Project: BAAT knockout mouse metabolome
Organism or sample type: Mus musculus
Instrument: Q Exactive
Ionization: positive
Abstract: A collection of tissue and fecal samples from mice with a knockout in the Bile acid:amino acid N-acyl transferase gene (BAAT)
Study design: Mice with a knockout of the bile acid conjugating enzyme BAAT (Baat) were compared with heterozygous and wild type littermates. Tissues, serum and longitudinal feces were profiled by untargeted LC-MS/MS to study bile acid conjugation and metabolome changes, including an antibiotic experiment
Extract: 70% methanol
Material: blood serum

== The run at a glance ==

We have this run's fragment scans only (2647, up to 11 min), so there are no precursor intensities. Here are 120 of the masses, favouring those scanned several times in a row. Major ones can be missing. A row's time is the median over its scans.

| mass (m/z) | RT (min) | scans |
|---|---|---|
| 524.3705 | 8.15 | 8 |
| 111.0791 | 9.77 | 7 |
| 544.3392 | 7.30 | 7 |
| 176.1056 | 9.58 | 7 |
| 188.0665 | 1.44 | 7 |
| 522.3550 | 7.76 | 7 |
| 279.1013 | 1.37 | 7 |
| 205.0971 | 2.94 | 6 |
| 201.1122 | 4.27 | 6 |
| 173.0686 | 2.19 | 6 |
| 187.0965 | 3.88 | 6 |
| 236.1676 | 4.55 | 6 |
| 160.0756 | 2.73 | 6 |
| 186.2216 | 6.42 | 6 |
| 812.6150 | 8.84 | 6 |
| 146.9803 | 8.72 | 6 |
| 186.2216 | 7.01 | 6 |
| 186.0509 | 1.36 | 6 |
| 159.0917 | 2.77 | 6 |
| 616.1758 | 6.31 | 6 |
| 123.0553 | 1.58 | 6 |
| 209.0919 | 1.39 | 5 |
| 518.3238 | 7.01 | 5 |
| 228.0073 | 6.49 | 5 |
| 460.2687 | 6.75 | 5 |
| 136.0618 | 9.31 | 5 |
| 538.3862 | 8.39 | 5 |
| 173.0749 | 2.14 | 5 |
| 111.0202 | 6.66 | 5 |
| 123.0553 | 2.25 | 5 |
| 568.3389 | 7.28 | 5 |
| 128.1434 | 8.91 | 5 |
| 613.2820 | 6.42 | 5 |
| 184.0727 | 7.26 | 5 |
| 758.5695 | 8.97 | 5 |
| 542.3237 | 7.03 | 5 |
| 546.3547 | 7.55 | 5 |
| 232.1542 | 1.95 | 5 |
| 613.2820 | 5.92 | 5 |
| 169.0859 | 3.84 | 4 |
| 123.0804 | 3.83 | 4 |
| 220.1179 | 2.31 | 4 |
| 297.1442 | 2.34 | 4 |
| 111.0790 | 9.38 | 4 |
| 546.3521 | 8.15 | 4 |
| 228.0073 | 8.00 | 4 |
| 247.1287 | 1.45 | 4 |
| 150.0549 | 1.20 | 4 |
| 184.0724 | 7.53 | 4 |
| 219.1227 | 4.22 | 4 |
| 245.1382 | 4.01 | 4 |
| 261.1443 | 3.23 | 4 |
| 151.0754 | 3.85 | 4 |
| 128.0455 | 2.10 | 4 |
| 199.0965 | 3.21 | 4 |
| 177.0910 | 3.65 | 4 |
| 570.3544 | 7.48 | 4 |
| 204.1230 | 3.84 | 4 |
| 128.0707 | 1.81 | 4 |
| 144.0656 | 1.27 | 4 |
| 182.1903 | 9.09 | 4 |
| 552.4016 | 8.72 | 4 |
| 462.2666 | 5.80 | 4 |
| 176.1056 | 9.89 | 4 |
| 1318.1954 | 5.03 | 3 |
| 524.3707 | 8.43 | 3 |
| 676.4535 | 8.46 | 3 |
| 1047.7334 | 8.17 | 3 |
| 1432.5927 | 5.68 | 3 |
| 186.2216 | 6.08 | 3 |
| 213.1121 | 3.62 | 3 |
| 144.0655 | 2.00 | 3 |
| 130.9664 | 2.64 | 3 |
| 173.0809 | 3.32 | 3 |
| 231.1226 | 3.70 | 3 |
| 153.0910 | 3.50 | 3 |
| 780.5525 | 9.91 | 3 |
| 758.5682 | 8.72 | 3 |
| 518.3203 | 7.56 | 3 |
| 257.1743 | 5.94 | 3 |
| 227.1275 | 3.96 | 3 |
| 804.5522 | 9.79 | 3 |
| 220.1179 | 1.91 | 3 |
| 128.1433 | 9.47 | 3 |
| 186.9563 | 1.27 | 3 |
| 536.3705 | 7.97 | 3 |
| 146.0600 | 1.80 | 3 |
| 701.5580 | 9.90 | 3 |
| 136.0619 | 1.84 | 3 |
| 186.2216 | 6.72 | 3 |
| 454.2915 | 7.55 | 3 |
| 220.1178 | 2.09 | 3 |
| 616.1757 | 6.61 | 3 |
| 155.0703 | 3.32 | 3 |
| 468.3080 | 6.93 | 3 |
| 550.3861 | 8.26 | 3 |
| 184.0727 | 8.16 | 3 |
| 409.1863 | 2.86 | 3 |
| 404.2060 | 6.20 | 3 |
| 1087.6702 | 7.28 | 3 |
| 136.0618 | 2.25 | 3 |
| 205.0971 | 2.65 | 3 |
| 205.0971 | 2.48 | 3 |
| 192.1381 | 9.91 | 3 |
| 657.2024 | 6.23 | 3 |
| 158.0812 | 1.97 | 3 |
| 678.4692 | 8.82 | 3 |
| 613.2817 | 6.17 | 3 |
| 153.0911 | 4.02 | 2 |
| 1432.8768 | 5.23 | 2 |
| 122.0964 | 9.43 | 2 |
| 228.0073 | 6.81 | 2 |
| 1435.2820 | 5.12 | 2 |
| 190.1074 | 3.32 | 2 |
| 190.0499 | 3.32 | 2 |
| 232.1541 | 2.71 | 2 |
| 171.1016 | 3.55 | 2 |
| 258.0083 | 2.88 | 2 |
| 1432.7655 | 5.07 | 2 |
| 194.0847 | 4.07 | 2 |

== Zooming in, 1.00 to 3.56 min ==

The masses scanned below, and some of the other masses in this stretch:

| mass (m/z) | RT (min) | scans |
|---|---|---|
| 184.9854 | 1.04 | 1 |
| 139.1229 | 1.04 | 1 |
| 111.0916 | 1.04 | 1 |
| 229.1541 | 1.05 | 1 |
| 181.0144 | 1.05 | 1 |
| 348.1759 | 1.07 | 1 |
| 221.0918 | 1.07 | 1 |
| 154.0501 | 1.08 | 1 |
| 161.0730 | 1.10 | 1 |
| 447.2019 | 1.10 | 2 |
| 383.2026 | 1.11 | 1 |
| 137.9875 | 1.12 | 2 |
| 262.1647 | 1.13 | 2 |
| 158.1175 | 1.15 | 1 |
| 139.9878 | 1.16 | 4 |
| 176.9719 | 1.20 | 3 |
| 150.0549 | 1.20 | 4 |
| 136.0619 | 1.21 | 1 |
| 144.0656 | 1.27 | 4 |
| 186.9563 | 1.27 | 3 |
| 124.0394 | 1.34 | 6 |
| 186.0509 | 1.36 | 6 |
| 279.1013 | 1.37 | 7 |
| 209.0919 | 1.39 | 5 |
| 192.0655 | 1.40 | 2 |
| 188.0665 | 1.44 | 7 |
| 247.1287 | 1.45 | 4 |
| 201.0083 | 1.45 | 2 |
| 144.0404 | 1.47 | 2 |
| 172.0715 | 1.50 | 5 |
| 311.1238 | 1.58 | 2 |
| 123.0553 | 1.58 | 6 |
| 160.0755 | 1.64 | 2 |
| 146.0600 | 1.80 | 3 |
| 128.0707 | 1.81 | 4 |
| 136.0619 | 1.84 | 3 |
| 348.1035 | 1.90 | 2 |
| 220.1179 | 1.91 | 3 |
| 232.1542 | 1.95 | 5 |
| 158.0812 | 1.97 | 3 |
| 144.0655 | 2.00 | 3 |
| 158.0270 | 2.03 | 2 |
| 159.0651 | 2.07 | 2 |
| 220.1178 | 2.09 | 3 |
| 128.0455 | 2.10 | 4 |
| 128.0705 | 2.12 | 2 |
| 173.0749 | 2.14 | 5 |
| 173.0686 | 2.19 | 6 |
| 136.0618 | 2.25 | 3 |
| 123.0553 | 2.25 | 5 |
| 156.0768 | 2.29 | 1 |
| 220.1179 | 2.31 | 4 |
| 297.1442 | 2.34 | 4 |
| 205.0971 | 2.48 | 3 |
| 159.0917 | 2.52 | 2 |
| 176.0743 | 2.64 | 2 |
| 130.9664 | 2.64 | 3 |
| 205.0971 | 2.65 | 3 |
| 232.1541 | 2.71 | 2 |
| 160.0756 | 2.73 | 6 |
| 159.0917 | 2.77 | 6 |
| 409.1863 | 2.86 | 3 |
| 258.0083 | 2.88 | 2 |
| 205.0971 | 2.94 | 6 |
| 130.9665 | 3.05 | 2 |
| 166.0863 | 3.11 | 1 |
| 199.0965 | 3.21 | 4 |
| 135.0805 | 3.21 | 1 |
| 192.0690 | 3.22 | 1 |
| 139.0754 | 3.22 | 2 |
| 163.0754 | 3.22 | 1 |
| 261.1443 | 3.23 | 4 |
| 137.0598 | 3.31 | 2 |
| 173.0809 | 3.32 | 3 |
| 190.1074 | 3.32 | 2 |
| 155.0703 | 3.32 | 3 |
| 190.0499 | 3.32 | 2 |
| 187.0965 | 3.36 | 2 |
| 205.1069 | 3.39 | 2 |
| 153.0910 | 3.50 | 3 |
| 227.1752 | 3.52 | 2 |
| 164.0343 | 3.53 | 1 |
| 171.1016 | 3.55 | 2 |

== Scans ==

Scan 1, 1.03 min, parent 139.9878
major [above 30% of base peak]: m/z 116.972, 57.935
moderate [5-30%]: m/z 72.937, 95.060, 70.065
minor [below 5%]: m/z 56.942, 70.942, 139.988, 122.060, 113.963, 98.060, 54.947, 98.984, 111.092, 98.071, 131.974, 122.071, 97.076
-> Likely inorganic or metal-containing ion. Estimated probability 0.80.

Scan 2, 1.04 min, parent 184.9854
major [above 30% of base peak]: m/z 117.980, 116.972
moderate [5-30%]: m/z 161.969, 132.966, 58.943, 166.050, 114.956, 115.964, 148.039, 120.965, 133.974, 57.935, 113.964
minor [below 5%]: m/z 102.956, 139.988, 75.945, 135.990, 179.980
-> Likely inorganic or metal-containing ion. Estimated probability 0.80.

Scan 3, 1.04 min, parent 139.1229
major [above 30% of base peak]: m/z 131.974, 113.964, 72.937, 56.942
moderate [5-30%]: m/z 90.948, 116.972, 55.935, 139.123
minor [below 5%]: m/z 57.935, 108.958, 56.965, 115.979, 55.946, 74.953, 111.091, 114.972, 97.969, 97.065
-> Likely inorganic or metal-containing ion. Estimated probability 0.80.

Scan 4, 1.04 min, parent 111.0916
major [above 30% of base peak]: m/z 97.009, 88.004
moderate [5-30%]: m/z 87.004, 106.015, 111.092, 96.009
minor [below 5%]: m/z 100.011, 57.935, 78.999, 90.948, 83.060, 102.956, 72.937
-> Ion formula C6H11N2+; adduct and structure open. A better scan would help confirm this. Much of the strong signal is not assigned to this ion.

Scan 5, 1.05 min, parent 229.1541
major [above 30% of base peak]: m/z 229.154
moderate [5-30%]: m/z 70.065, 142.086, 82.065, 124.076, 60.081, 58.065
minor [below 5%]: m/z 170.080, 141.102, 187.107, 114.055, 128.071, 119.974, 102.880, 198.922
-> [M]+ of C11H21N2O3; best candidate, uncertain: Tmap, CC(C(=O)N1CCCC1C(=O)[O-])[N+](C)(C)C. Estimated probability 0.68. Class: Carboxylic acids and derivatives.
Assigned peaks: m/z 58.065 C3H8N+; m/z 60.081 C3H10N+; m/z 70.065 C4H8N+; m/z 82.065 C5H8N+; m/z 114.055 C5H8NO2+; m/z 124.076 C7H10NO+; m/z 128.071 C6H10NO2+; m/z 141.102 C7H13N2O+; m/z 142.086 C7H12NO2+; m/z 170.080 C8H12NO3+; m/z 187.107 C8H15N2O3+; m/z 229.154 C11H21N2O3+ precursor
Ranked candidates for C11H20N2O3 [M]+: Tmap, CC(C(=O)N1CCCC1C(=O)[O-])[N+](C)(C)C: 0.68; not listed: 0.32

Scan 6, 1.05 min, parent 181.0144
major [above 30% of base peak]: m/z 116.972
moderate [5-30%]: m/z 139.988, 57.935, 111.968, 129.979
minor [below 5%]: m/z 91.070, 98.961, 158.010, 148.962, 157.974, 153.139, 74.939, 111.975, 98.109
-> Likely inorganic or metal-containing ion. Estimated probability 0.80.

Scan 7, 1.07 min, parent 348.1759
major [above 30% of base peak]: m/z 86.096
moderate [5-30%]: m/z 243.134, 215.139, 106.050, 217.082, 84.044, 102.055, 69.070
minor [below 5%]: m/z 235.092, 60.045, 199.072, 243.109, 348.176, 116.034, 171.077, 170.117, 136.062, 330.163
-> [M+H]+ of C14H25N3O7; a weak lead is Ile-Glu-Ser, CCC(C)C(N)C(=O)NC(CCC(=O)O)C(=O)NC(CO)C(=O)O or something close to it. Estimated probability 0.58. Class: Polypeptides.
Assigned peaks: m/z 69.070 C5H9+; m/z 84.044 C4H6NO+; m/z 86.096 C5H12N+; m/z 102.055 C4H8NO2+; m/z 106.050 C3H8NO3+; m/z 215.139 C10H19N2O3+; m/z 217.082 C8H13N2O5+; m/z 235.092 C8H15N2O6+; m/z 243.134 C11H19N2O4+; m/z 348.176 C14H26N3O7+ precursor

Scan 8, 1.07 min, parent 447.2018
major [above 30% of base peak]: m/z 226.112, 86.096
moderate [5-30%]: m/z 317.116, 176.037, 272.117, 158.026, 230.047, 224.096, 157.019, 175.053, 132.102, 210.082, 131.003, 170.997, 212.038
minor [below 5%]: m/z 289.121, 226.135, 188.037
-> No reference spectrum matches. No confident formula. By mass alone: 132.102 C6H14NO2+, 86.096 C5H12N+.

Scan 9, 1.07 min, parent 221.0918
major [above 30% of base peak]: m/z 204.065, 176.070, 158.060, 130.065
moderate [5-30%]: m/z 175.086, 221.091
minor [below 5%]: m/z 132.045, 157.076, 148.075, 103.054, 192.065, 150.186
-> [M+H]+ of C11H12N2O3; best candidate, uncertain: Oxindolylalanine, NC(CC1C(=O)Nc2ccccc21)C(=O)O. Estimated probability 0.60.
Assigned peaks: m/z 130.065 C9H8N+; m/z 132.045 C8H6NO+; m/z 157.076 C10H9N2+; m/z 158.060 C10H8NO+; m/z 175.086 C10H11N2O+; m/z 176.070 C10H10NO2+; m/z 204.065 C11H10NO3+; m/z 221.091 C11H13N2O3+ precursor
Ranked candidates for C11H12N2O3 [M+H]+: Oxindolylalanine, NC(CC1C(=O)Nc2ccccc21)C(=O)O: 0.60; 2-amino-3-(5-hydroxy-1H-indol-4-yl)propanoic acid, NC(Cc1c(O)ccc2[nH]ccc12)C(=O)O: 0.04; 3-(4-oxo-2,3-dihydro-1H-quinazolin-2-yl)propanoic acid, O=C(O)CCC1NC(=O)c2ccccc2N1: 0.03; not listed: 0.33

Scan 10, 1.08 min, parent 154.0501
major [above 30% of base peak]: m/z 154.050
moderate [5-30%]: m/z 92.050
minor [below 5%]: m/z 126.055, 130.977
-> Best ion formula, uncertain: C7H8NO3+. Estimated probability 0.72.
Assigned peaks: m/z 92.050 C6H6N+; m/z 126.055 C6H8NO2+; m/z 154.050 C7H8NO3+ precursor

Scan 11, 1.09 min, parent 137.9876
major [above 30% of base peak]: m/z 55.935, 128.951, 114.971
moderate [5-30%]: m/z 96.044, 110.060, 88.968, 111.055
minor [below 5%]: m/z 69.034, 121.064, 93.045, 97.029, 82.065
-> Likely inorganic or metal-containing ion. Estimated probability 0.80.

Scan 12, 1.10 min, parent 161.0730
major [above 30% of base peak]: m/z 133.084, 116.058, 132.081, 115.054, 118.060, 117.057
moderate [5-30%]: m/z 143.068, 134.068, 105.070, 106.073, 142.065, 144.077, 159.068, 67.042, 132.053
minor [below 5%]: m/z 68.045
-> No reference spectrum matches. No confident formula.

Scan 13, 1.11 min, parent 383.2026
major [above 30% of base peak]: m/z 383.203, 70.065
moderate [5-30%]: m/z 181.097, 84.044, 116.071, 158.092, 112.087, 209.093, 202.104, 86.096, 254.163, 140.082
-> [M+H]+ of C16H26N6O5; a weak lead is PyroGlu-Pro-Arg, NC(N)=NCCCC(NC(=O)C1CCCN1C(=O)C1CCC(=O)N1)C(=O)O or something close to it. Estimated probability 0.57. Class: Polypeptides.
Assigned peaks: m/z 70.065 C4H8N+; m/z 84.044 C4H6NO+; m/z 86.096 C5H12N+; m/z 112.087 C5H10N3+; m/z 116.071 C5H10NO2+; m/z 140.082 C6H10N3O+; m/z 158.092 C6H12N3O2+; m/z 181.097 C9H13N2O2+; m/z 383.203 C16H27N6O5+ precursor

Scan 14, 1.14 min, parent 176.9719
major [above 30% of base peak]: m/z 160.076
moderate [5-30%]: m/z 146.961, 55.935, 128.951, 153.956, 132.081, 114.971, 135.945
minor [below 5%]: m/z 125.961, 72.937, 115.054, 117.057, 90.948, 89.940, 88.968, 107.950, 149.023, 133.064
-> Likely iron adduct ion: FeC3H7NO4+. Estimated probability 0.94.

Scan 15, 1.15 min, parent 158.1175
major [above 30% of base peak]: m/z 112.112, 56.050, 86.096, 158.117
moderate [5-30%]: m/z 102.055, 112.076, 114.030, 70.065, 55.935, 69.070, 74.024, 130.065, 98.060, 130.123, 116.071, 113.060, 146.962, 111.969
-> Ion C8H16NO2+, likely [M+H]+ of C8H15NO2; structure open. Estimated probability 0.83.
Assigned peaks: m/z 56.050 C3H6N+; m/z 69.070 C5H9+; m/z 70.065 C4H8N+; m/z 74.024 C2H4NO2+; m/z 86.096 C5H12N+; m/z 98.060 C5H8NO+; m/z 102.055 C4H8NO2+; m/z 112.076 C6H10NO+; m/z 112.112 C7H14N+; m/z 113.060 C6H9O2+; m/z 116.071 C5H10NO2+; m/z 130.123 C7H16NO+; m/z 158.117 C8H16NO2+ precursor
Ranked candidates for C8H15NO2 [M+H]+: 2-(ethenylamino)-4-methylpentanoic acid, C=CNC(CC(C)C)C(=O)O: 0.12; 2-methyl-4-(2-methylpropyl)-1,3-oxazolidin-5-one, CC(C)CC1NC(C)OC1=O: 0.04; not listed: 0.84

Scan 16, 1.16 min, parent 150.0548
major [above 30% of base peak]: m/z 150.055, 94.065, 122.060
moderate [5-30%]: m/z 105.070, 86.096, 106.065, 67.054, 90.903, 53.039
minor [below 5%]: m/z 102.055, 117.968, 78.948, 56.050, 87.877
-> Likely Pyridoxal, Cc1ncc(CO)c(C=O)c1O (C8H9NO3, [M+H-H2O]+). Estimated probability 0.73. Class: Pyridines and derivatives.
Assigned peaks: m/z 53.039 C4H5+; m/z 67.054 C5H7+; m/z 94.065 C6H8N+; m/z 106.065 C7H8N+; m/z 122.060 C7H8NO+; m/z 150.055 C8H8NO2+ precursor
Ranked candidates for C8H9NO3 [M+H-H2O]+: Pyridoxal, Cc1ncc(CO)c(C=O)c1O: 0.73; not listed: 0.27

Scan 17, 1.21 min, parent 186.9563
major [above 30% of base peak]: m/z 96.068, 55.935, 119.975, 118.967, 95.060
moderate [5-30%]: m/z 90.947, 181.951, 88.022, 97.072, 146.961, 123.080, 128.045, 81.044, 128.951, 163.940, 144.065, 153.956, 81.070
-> Likely iron adduct ion: FeC4H5NO4+. Estimated probability 0.86.

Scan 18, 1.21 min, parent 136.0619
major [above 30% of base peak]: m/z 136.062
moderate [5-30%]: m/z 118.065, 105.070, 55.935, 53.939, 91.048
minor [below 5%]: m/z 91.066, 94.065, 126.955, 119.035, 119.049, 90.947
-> Ion formula C5H6N5+; adduct and structure open.

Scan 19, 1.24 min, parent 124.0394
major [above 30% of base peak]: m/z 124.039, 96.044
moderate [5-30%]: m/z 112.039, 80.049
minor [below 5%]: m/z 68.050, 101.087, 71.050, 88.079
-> Ion C6H6NO2+, likely [M+H]+ of C6H5NO2; structure open. Estimated probability 0.79.
Assigned peaks: m/z 68.050 C4H6N+; m/z 80.049 C5H6N+; m/z 96.044 C5H6NO+; m/z 124.039 C6H6NO2+ precursor

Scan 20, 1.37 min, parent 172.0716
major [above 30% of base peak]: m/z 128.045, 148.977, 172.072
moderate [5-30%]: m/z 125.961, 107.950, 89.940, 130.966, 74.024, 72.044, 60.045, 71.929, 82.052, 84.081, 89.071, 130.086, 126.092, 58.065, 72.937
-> Metronidazole, Cc1ncc([N+](=O)[O-])n1CCO; C6H9N3O3, [M+H]+. No standard was run. Much of the strong signal is not assigned to this ion.

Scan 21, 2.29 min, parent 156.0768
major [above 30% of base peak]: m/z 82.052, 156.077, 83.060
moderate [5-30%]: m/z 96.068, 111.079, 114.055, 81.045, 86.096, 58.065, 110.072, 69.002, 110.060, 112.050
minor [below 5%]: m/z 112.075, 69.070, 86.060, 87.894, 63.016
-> Ion C6H10N3O2+, likely [M+H]+ of C6H9N3O2; structure open. Estimated probability 0.90.
Assigned peaks: m/z 58.065 C3H8N+; m/z 69.070 C5H9+; m/z 81.045 C4H5N2+; m/z 83.060 C4H7N2+; m/z 86.060 C4H8NO+; m/z 110.072 C5H8N3+; m/z 112.050 C4H6N3O+; m/z 114.055 C5H8NO2+; m/z 156.077 C6H10N3O2+ precursor
Ranked candidates for C6H9N3O2 [M+H]+: NC(Cc1cn2n1C2)C(=O)O: 0.21; histidine, NC(Cc1c[nH]cn1)C(=O)O: 0.10; not listed: 0.69

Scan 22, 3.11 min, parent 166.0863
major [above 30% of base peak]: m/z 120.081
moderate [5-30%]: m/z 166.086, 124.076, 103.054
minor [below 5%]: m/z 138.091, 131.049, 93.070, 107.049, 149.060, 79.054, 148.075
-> Phenylalanine, C9H11NO2, [M+H]+, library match (level 2). SMILES NC(Cc1ccccc1)C(=O)O. Class: Organic acids and derivatives / Carboxylic acids and derivatives.
Assigned peaks: m/z 79.054 C6H7+; m/z 93.070 C7H9+; m/z 103.054 C8H7+; m/z 107.049 C7H7O+; m/z 120.081 C8H10N+; m/z 131.049 C9H7O+; m/z 149.060 C9H9O2+; m/z 166.086 C9H12NO2+ precursor

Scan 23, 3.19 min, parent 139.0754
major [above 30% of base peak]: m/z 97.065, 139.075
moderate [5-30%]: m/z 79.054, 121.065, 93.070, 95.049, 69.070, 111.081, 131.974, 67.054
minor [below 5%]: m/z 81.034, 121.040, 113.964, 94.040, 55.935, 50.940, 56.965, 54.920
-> Ion formula C8H11O2+; adduct and structure open. Estimated probability 1.00.
Assigned peaks: m/z 67.054 C5H7+; m/z 69.070 C5H9+; m/z 79.054 C6H7+; m/z 81.034 C5H5O+; m/z 93.070 C7H9+; m/z 95.049 C6H7O+; m/z 97.065 C6H9O+; m/z 111.081 C7H11O+; m/z 121.065 C8H9O+; m/z 139.075 C8H11O2+ precursor

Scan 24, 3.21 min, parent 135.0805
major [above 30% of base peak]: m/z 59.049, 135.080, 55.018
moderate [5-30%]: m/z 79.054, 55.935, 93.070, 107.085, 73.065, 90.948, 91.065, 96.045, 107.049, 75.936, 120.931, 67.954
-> Ion formula C9H11O+; adduct and structure open. Estimated probability 1.00.
Assigned peaks: m/z 55.018 C3H3O+; m/z 59.049 C3H7O+; m/z 79.054 C6H7+; m/z 93.070 C7H9+; m/z 107.049 C7H7O+; m/z 107.085 C8H11+; m/z 135.080 C9H11O+ precursor
Ranked candidates for C9H10O [M+H]+: Indanol, OC1CCc2ccccc21: 0.07; Cinnamic alcohol, OCC=Cc1ccccc1: 0.05; 5-INDANOL, Oc1ccc2c(c1)CCC2: 0.04; 8-methylidenebicyclo[3.2.1]octa-3,6-dien-2-ol, C=C1C2C=CC(O)C1C=C2: 0.04; not listed: 0.80

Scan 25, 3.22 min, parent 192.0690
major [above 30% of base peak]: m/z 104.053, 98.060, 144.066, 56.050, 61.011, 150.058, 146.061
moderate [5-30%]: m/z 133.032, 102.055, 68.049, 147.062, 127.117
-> N-acetyl-dl-methionine, C7H13NO3S, [M+H]+, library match (level 2). SMILES CSCCC(NC(C)=O)C(=O)O The isomer CCCC(=O)NC(CS)C(=O)O fits about as well. Belongs to Organic acids and derivatives > Carboxylic acids and derivatives.
Assigned peaks: m/z 56.050 C3H6N+; m/z 61.011 C2H5S+; m/z 98.060 C5H8NO+; m/z 102.055 C4H8NO2+; m/z 104.053 C4H10NS+; m/z 133.032 C5H9O2S+; m/z 144.066 C6H10NO3+; m/z 150.058 C5H12NO2S+

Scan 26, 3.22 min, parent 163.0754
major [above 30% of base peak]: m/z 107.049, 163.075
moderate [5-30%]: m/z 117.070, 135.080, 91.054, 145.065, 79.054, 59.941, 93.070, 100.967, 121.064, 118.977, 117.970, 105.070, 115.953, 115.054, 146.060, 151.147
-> Ion formula C10H11O2+; adduct and structure open. Estimated probability 1.00.
Assigned peaks: m/z 79.054 C6H7+; m/z 91.054 C7H7+; m/z 93.070 C7H9+; m/z 105.070 C8H9+; m/z 107.049 C7H7O+; m/z 115.054 C9H7+; m/z 117.070 C9H9+; m/z 121.064 C8H9O+; m/z 135.080 C9H11O+; m/z 145.065 C10H9O+; m/z 163.075 C10H11O2+ precursor

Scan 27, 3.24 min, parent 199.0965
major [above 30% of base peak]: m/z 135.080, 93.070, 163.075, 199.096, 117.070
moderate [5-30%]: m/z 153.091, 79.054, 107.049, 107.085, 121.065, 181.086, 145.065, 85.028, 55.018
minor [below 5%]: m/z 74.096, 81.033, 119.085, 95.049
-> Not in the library, but it fragments like Alyxialactone (CC1C(O)CC2C(CO)C(=O)OCC12) offset by -2.0157 = -H2. Ion C10H15O4+, neutral C10H14O4. The formula is firmer than the structure.
Assigned peaks: m/z 79.054 C6H7+; m/z 93.070 C7H9+; m/z 107.049 C7H7O+; m/z 107.085 C8H11+; m/z 117.070 C9H9+; m/z 119.085 C9H11+; m/z 121.065 C8H9O+; m/z 135.080 C9H11O+; m/z 145.065 C10H9O+; m/z 153.091 C9H13O2+; m/z 163.075 C10H11O2+; m/z 181.086 C10H13O3+; m/z 199.096 C10H15O4+ precursor

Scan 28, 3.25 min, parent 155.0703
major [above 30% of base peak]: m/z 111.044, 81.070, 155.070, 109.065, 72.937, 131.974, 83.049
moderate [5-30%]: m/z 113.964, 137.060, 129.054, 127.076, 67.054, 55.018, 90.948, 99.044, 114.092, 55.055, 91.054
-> Ion formula C8H11O3+; adduct and structure open. Estimated probability 1.00.
Assigned peaks: m/z 55.018 C3H3O+; m/z 55.055 C4H7+; m/z 67.054 C5H7+; m/z 81.070 C6H9+; m/z 83.049 C5H7O+; m/z 91.054 C7H7+; m/z 99.044 C5H7O2+; m/z 109.065 C7H9O+; m/z 111.044 C6H7O2+; m/z 127.076 C7H11O2+; m/z 129.054 C6H9O3+; m/z 137.060 C8H9O2+; m/z 155.070 C8H11O3+ precursor

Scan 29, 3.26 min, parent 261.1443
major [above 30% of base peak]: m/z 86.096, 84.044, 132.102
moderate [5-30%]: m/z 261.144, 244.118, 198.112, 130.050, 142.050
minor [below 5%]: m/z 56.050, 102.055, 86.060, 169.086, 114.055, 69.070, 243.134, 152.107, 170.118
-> Neutral formula C11H20N2O5 ([M+H]+); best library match gamma-Glutamylleucine, SMILES CC(C)CC(N=C(O)CCC(N)C(=O)O)C(=O)O. Isomers are not excluded.
Assigned peaks: m/z 56.050 C3H6N+; m/z 84.044 C4H6NO+; m/z 86.060 C4H8NO+; m/z 86.096 C5H12N+; m/z 102.055 C4H8NO2+; m/z 130.050 C5H8NO3+; m/z 132.102 C6H14NO2+; m/z 142.050 C6H8NO3+; m/z 152.107 C9H14NO+; m/z 169.086 C9H13O3+; m/z 170.118 C9H16NO2+; m/z 198.112 C10H16NO3+; m/z 243.134 C11H19N2O4+; m/z 244.118 C11H18NO5+; m/z 261.144 C11H21N2O5+ precursor

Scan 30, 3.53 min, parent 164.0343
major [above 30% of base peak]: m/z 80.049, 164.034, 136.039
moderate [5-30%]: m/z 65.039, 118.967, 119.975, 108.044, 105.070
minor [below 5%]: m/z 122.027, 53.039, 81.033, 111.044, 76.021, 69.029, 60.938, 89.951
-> Ion formula C8H6NO3+; adduct and structure open. Estimated probability 1.00.
Assigned peaks: m/z 65.039 C5H5+; m/z 80.049 C5H6N+; m/z 108.044 C6H6NO+; m/z 136.039 C7H6NO2+; m/z 164.034 C8H6NO3+ precursor
Ranked candidates for C8H5NO3 [M+H]+: O=c1[nH]c2ccccc2oc1=O: 0.15; O=C1Oc2ccccc2C1=NO (in silico): 0.04; not listed: 0.81

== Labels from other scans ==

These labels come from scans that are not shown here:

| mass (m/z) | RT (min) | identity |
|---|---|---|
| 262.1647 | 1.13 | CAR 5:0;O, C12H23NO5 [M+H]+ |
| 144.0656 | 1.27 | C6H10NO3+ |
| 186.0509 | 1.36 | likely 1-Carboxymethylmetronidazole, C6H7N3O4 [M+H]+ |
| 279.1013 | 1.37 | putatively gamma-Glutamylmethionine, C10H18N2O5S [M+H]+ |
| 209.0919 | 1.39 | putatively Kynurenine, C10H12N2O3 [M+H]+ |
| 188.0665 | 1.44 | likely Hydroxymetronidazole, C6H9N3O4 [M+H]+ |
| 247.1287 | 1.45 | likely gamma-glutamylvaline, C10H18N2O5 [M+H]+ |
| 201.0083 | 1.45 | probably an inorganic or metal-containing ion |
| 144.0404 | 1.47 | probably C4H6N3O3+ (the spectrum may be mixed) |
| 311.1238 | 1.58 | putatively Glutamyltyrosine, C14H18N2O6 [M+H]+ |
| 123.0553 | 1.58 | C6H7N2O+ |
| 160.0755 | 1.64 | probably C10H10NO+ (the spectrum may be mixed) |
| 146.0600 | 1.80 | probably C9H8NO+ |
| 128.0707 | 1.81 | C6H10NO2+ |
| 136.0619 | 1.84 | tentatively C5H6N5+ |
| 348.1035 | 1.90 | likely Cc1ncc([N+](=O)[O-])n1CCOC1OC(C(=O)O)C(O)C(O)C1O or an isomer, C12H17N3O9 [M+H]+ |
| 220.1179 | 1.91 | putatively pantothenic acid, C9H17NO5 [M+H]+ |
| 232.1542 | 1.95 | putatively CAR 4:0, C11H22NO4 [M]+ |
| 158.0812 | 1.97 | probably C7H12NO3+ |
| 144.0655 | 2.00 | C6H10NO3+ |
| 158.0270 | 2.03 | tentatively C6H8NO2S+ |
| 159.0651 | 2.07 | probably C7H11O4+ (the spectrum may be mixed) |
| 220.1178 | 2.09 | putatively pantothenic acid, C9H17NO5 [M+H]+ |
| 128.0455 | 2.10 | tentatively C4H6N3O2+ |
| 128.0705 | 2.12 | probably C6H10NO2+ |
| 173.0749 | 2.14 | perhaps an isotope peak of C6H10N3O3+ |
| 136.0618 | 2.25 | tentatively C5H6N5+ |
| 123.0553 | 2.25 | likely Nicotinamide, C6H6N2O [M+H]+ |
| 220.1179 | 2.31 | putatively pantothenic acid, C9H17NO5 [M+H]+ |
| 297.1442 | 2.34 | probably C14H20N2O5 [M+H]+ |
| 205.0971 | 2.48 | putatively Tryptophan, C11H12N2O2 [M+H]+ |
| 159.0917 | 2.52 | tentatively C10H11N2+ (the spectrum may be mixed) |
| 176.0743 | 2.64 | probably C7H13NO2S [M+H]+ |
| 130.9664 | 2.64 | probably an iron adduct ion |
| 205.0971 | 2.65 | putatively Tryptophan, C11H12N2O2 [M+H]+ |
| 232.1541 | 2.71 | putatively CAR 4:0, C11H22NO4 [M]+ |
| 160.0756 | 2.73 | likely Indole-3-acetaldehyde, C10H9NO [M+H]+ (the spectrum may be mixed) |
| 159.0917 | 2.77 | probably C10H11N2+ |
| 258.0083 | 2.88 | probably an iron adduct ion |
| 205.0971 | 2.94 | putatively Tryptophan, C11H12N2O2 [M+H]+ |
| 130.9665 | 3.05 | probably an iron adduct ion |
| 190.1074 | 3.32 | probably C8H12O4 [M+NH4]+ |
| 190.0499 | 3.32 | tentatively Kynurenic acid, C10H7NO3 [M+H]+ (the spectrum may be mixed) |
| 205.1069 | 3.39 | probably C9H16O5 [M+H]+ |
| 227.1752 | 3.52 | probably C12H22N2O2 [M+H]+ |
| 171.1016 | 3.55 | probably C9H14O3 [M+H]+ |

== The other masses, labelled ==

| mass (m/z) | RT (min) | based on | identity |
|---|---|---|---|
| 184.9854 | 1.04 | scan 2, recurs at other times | probably an inorganic or metal-containing ion (perhaps background, or a peak's tail) |
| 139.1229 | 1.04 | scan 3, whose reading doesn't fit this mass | unlabelled |
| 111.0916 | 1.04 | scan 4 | probably C6H11N2+ (the spectrum may be mixed) |
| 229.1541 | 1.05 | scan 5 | tentatively Tmap, C11H21N2O3 [M]+ |
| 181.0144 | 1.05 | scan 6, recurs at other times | probably an inorganic or metal-containing ion (perhaps background, or a peak's tail) |
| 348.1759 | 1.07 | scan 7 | tentatively Ile-Glu-Ser or an isomer, C14H25N3O7 [M+H]+ |
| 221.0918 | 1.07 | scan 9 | tentatively Oxindolylalanine, C11H12N2O3 [M+H]+ |
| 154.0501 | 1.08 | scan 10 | tentatively C7H8NO3+ |
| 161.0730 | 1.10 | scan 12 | unlabelled |
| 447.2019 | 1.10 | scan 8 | unlabelled |
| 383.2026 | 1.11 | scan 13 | tentatively PyroGlu-Pro-Arg or an isomer, C16H26N6O5 [M+H]+ |
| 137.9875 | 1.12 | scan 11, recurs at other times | probably an inorganic or metal-containing ion (perhaps background, or a peak's tail) |
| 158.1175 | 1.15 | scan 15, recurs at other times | probably C8H15NO2 [M+H]+ (perhaps background, or a peak's tail) |
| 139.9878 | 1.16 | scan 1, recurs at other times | probably an inorganic or metal-containing ion (perhaps background, or a peak's tail) |
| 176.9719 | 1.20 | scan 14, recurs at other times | probably an iron adduct ion (perhaps background, or a peak's tail) |
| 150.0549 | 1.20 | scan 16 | likely Pyridoxal, C8H9NO3 [M+H-H2O]+ |
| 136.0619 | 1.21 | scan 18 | probably C5H6N5+ |
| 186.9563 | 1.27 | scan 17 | probably an iron adduct ion |
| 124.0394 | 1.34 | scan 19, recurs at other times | probably C6H5NO2 [M+H]+ (perhaps background, or a peak's tail) |
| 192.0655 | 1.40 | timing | probably [M+H-NH3]+ of the molecule that gives 209.0919 (putatively Kynurenine) |
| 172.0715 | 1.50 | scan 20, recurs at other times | likely Metronidazole, C6H9N3O3 [M+H]+ (the spectrum may be mixed) (perhaps background, or a peak's tail) |
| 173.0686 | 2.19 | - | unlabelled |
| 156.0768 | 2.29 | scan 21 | probably C6H9N3O2 [M+H]+ |
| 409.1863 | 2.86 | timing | probably [2M+H]+ of the molecule that gives 205.0971 (putatively Tryptophan) |
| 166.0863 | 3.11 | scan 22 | putatively Phenylalanine, C9H11NO2 [M+H]+ |
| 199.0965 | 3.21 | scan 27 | C10H15O4+ |
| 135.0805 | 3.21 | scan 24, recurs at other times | C9H11O+ (perhaps background, or a peak's tail) |
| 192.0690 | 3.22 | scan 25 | putatively N-acetyl-dl-methionine or an isomer, C7H13NO3S [M+H]+ |
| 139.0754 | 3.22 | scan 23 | C8H11O2+ |
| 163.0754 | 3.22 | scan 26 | C10H11O2+ |
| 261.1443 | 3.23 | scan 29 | putatively gamma-Glutamylleucine or an isomer, C11H20N2O5 [M+H]+ |
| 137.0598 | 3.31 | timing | probably [M+H-2H2O]+ of the molecule that gives 190.1074 (C8H12O4) |
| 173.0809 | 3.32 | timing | probably [M+H]+ of the molecule that gives 190.1074 (C8H12O4) |
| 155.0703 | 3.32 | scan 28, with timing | probably [M+H-H2O]+ of the molecule that gives 190.1074 (C8H12O4) |
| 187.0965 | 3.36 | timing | probably [M+H-H2O]+ of the molecule that gives 205.1069 (C9H16O5) |
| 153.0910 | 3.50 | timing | probably [M+H-H2O]+ of the molecule that gives 171.1016 (C9H14O3) |
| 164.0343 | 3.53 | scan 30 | C8H6NO3+ |

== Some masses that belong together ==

- At 1.39 min, 2 masses probably come from one molecule, putatively Kynurenine (C10H12N2O3): 209.0919 [M+H]+ and 192.0655 [M+H-NH3]+.
- At 2.94 min, 2 masses probably come from one molecule, putatively Tryptophan (C11H12N2O2): 205.0971 [M+H]+ and 409.1863 [2M+H]+.
- At 3.32 min, 4 masses probably come from one molecule, C8H12O4: 190.1074 [M+NH4]+, 173.0809 [M+H]+, 155.0703 [M+H-H2O]+ and 137.0598 [M+H-2H2O]+.
- At 3.39 min, 2 masses probably come from one molecule, C9H16O5: 205.1069 [M+H]+ and 187.0965 [M+H-H2O]+.
- At 3.55 min, 2 masses probably come from one molecule, C9H14O3: 171.1016 [M+H]+ and 153.0910 [M+H-H2O]+.